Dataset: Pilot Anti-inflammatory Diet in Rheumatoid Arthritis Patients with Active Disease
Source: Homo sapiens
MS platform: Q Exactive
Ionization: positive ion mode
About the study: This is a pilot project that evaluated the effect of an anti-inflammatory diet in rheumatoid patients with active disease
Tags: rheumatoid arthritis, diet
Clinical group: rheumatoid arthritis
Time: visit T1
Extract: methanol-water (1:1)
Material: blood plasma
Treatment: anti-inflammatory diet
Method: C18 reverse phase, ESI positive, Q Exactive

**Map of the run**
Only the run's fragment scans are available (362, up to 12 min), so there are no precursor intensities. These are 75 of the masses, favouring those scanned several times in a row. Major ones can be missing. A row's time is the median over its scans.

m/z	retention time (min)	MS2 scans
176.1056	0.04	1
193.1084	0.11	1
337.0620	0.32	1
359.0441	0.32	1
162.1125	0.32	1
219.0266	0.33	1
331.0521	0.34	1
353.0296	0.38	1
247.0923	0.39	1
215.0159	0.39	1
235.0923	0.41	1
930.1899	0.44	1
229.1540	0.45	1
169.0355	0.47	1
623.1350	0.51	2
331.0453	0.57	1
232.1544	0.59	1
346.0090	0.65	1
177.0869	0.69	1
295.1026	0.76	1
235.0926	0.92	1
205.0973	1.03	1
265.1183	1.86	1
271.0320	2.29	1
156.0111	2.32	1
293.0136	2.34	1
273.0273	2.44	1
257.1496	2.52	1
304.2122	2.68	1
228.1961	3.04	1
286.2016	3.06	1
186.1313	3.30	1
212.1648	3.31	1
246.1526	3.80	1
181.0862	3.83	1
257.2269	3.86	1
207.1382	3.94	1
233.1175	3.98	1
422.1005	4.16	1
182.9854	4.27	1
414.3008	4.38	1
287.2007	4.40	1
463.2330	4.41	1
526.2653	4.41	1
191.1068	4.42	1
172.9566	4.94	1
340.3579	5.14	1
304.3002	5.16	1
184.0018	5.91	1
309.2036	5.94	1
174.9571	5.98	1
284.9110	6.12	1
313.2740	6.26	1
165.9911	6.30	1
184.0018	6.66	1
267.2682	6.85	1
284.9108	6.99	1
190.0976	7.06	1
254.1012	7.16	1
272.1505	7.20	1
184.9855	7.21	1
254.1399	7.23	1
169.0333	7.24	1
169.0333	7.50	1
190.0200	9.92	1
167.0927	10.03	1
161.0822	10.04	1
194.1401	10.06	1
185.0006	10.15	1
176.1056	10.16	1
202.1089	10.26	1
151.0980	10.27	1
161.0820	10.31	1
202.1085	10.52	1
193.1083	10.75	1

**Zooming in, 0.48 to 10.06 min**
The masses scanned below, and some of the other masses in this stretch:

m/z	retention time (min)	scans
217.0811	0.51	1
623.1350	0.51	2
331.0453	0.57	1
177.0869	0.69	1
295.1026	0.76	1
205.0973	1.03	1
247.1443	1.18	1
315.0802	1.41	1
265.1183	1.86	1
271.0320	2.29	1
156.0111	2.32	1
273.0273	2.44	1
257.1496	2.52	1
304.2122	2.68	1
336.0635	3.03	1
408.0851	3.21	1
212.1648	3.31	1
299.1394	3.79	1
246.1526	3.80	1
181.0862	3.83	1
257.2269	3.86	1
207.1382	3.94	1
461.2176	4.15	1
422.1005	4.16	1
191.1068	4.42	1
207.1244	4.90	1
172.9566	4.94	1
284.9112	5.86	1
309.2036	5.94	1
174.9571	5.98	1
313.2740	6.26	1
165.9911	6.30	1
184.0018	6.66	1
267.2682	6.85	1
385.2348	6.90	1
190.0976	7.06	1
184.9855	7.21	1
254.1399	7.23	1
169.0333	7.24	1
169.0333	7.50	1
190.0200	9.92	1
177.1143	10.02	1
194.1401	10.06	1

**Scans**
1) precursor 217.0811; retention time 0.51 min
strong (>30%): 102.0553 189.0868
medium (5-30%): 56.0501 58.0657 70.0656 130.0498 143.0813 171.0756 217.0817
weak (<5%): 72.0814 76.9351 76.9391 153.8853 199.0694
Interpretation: C8H13N2O5+; most likely C8H12N2O5 as [M+H]+. No structure assigned. Confidence 0.80.
Structure candidates, most likely first:
- 29% 2-[4-(carboxymethyl)-3-oxopiperazin-1-yl]acetic acid, O=C(O)CN1CCN(CC(=O)O)C(=O)C1 as [M+H]+
- 18% Ethylenediaminetriacetic acid, O=C(O)CNCCN(CC(=O)O)CC(=O)O as [M+H-H2O]+
- 53% not listed
Fragment ions:
- 56.0501 C3H6N+
- 58.0657 C3H8N+
- 70.0656 C4H8N+
- 102.0553 C4H8NO2+
- 130.0498 C5H8NO3+ (C3H5NO2 lost)
- 143.0813 C6H11N2O2+ (C2H2O3 lost)
- 171.0756 C7H11N2O3+ (CH2O2 lost)
- 189.0868 C7H13N2O4+ (CO lost)
- 217.0817 C8H13N2O5+ (precursor)

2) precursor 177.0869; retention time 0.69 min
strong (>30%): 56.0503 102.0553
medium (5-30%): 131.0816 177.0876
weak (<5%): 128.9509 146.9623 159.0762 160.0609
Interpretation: [M+H]+ of C6H12N2O4, probably Ethylenediaminediacetic acid, O=C(O)CNCCNCC(=O)O. Confidence 0.71. Likely class: Carboxylic acids and derivatives.
Structure candidates for C6H12N2O4 [M+H]+, most likely first:
- 71% Ethylenediaminediacetic acid, O=C(O)CNCCNCC(=O)O
- 11% 2-[2-aminoethyl(carboxymethyl)amino]acetic acid, NCCN(CC(=O)O)CC(=O)O
- 18% not listed
Fragment ions:
- 56.0503 C3H6N+
- 102.0553 C4H8NO2+ (C2H5NO2 lost)
- 131.0816 C5H11N2O2+ (CH2O2 lost)
- 177.0876 C6H13N2O4+ (precursor)

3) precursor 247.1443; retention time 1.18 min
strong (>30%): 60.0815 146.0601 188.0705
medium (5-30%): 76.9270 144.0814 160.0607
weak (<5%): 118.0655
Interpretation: [M]+ of C14H19N2O2, probably Hypaphorine, C[N+](C)(C)C(Cc1c[nH]c2ccccc12)C(=O)O. Confidence 0.90. Likely class: Carboxylic acids and derivatives.
Structure candidates for C14H19N2O2 [M]+, most likely first:
- 90% Hypaphorine, C[N+](C)(C)C(Cc1c[nH]c2ccccc12)C(=O)O
- 10% not listed
Fragment ions:
- 60.0815 C3H10N+ protonated trimethylamine
- 118.0655 C8H8N+
- 144.0814 C10H10N+
- 146.0601 C9H8NO+
- 188.0705 C11H10NO2+ (C3H9N lost)

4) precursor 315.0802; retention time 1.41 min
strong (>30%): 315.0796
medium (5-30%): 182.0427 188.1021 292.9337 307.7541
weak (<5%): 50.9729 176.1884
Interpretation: Best ion formula, uncertain: C10H16N2NaO8+.

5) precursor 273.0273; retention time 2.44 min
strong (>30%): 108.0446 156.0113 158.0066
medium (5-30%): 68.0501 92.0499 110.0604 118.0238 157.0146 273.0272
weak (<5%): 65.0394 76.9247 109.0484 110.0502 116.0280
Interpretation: Fragments with one fitting formula: 110.0604 C6H8NO+, 108.0446 C6H6NO+, 92.0499 C6H6N+, 68.0501 C4H6N+.

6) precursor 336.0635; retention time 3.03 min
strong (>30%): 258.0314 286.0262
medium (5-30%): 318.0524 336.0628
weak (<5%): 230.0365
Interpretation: [M+H]+ of C16H14ClNO5; a weak lead is COC(=O)c1c(C)nc(CO)c(C(=O)O)c1-c1ccccc1Cl or something close to it. Confidence 0.51.
Structure candidates for C16H14ClNO5 [M+H]+, most likely first:
- 41% COC(=O)c1c(C)nc(CO)c(C(=O)O)c1-c1ccccc1Cl
- 59% not listed
Fragment ions:
- 258.0314 C14H9ClNO2+ (C2H6O3 lost)
- 286.0262 C15H9ClNO3+
- 318.0524 C16H13ClNO4+ (H2O lost)
- 336.0628 C16H15ClNO5+ (precursor)

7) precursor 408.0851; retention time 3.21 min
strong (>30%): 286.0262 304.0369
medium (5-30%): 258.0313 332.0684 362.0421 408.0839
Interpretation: Tentatively CCOC(=O)c1c(COCC(=O)O)nc(C)c(C(=O)O)c1-c1ccccc1Cl (C19H18ClNO7, [M+H]+). Confidence 0.70.
Structure candidates for C19H18ClNO7 [M+H]+, most likely first:
- 70% CCOC(=O)c1c(COCC(=O)O)nc(C)c(C(=O)O)c1-c1ccccc1Cl
- 3% CCOC(=O)c1c(C)nc(CO)c(C(=O)OCC(=O)O)c1-c1ccccc1Cl (in silico)
- 27% not listed
Fragment ions:
- 258.0313 C14H9ClNO2+
- 286.0262 C15H9ClNO3+
- 304.0369 C15H11ClNO4+
- 332.0684 C17H15ClNO4+ (C2H4O3 lost)
- 362.0421 C17H13ClNO6+ (C2H6O lost)
- 408.0839 C19H19ClNO7+ (precursor)

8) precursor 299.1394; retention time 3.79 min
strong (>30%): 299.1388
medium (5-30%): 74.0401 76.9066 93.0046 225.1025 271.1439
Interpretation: C17H19N2O3+; most likely C17H18N2O3 as [M+H]+. No structure assigned. Confidence 0.71.
Fragment ions:
- 225.1025 C14H13N2O+ (C3H6O2 lost)
- 271.1439 C16H19N2O2+ (CO lost)
- 299.1388 C17H19N2O3+ (precursor)

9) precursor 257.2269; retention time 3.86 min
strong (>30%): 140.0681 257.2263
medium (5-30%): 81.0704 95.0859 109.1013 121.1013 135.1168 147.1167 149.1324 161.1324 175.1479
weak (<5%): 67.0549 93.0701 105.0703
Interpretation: Ion formula C19H29+; adduct and structure open. Confidence 1.00.
Structure candidates, most likely first:
- 8% Androstane-3,17-diol, CC12CCC3C(CCC4CC(O)CCC43C)C1CCC2O as [M+H-2H2O]+
- 8% CC12CCCC1C1CC=C3CC(O)CCC3(C)C1CC2 as [M+H-H2O]+
- 8% CC12CCCC=C1CCC1C2CCC2(C)C(O)CCC12 as [M+H-H2O]+
- 76% not listed
Fragment ions:
- 67.0549 C5H7+
- 81.0704 C6H9+
- 93.0701 C7H9+
- 95.0859 C7H11+
- 105.0703 C8H9+
- 109.1013 C8H13+
- 121.1013 C9H13+
- 135.1168 C10H15+
- 147.1167 C11H15+
- 149.1324 C11H17+
- 161.1324 C12H17+ (C7H12 lost)
- 175.1479 C13H19+ (C6H10 lost)
- 257.2263 C19H29+ (precursor)

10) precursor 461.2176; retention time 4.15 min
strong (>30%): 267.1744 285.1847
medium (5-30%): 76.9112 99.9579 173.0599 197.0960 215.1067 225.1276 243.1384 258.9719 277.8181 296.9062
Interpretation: C25H33O8+; most likely C25H32O8 as [M+H]+. No structure assigned. Confidence 0.87.
Fragment ions:
- 173.0599 C11H9O2+
- 197.0960 C14H13O+
- 215.1067 C14H15O2+
- 225.1276 C16H17O+
- 243.1384 C16H19O2+
- 267.1744 C19H23O+
- 285.1847 C19H25O2+

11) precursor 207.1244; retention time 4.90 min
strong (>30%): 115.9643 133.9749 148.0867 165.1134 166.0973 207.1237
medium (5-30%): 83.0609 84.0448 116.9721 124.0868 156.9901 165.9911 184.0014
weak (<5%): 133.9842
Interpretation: Ion formula C10H15N4O+; adduct and structure open. Confidence 0.95.
Fragment ions:
- 83.0609 C4H7N2+
- 84.0448 C4H6NO+
- 124.0868 C6H10N3+ (C4H5NO lost)
- 148.0867 C8H10N3+ (C2H5NO lost)
- 165.1134 C8H13N4+ (C2H2O lost)
- 166.0973 C8H12N3O+ (C2H3N lost)
- 207.1237 C10H15N4O+ (precursor)

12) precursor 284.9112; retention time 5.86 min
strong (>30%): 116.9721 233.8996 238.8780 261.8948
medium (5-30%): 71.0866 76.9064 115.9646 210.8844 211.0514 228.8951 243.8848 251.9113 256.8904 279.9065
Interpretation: Reads as inorganic or metal-containing ion. Confidence 0.80.

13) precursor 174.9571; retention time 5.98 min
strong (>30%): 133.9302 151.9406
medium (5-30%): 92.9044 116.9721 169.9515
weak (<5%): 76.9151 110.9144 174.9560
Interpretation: Reads as inorganic or metal-containing ion. Confidence 0.80.

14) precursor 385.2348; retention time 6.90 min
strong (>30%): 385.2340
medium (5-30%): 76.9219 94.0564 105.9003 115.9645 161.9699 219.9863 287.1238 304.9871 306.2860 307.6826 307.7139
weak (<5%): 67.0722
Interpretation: Best ion formula, uncertain: C22H34NaO4+. A better scan would help confirm this.

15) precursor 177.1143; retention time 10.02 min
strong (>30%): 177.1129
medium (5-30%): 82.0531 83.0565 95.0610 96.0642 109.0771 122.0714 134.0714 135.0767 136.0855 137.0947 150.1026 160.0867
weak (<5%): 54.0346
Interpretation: Ion formula C9H13N4+; adduct and structure open. Confidence 1.00.
Fragment ions:
- 54.0346 C3H4N+
- 95.0610 C5H7N2+ (C4H6N2 lost)
- 109.0771 C6H9N2+ (C3H4N2 lost)
- 122.0714 C6H8N3+ (C3H5N lost)
- 134.0714 C7H8N3+ (C2H5N lost)
- 137.0947 C7H11N3+•
- 150.1026 C8H12N3+ (HCN lost)
- 160.0867 C9H10N3+ (NH3 lost)
- 177.1129 C9H13N4+ (precursor)

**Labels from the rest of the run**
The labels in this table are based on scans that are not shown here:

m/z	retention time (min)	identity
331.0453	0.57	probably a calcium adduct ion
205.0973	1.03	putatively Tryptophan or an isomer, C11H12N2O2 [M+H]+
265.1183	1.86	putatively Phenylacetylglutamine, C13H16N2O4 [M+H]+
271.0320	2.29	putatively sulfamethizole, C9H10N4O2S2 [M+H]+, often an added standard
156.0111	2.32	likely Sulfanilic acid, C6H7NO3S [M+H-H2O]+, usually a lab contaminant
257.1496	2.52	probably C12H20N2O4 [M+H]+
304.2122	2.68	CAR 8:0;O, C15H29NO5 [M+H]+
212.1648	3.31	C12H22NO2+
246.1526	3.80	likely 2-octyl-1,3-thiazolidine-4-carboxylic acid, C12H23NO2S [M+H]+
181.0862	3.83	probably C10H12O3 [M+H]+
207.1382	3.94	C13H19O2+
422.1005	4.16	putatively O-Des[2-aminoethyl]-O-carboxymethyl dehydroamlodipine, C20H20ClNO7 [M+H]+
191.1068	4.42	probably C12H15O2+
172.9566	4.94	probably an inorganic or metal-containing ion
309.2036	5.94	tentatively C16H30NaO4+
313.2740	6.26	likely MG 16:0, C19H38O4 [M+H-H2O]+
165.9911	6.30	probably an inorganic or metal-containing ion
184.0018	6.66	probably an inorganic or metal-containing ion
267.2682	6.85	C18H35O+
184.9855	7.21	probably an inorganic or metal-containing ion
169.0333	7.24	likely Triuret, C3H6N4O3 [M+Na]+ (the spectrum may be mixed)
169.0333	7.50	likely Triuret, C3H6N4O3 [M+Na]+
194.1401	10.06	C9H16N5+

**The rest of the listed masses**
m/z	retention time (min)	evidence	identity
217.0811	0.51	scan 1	probably C8H12N2O5 [M+H]+
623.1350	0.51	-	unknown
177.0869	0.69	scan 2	likely Ethylenediaminediacetic acid, C6H12N2O4 [M+H]+
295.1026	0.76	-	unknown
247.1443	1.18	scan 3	likely Hypaphorine, C14H19N2O2 [M]+
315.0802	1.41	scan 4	tentatively C10H16N2NaO8+
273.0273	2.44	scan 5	unknown
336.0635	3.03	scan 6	tentatively COC(=O)c1c(C)nc(CO)c(C(=O)O)c1-c1ccccc1Cl or an isomer, C16H14ClNO5 [M+H]+
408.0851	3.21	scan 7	tentatively CCOC(=O)c1c(COCC(=O)O)nc(C)c(C(=O)O)c1-c1ccccc1Cl, C19H18ClNO7 [M+H]+
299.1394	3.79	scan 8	probably C17H18N2O3 [M+H]+
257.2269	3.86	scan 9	C19H29+
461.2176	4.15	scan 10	probably C25H32O8 [M+H]+
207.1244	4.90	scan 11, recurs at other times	C10H15N4O+ (perhaps background, or a peak's tail)
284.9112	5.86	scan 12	probably an inorganic or metal-containing ion
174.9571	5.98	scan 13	probably an inorganic or metal-containing ion
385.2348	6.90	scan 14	tentatively C22H34NaO4+
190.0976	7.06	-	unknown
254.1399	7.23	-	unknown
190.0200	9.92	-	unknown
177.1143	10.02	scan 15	C9H13N4+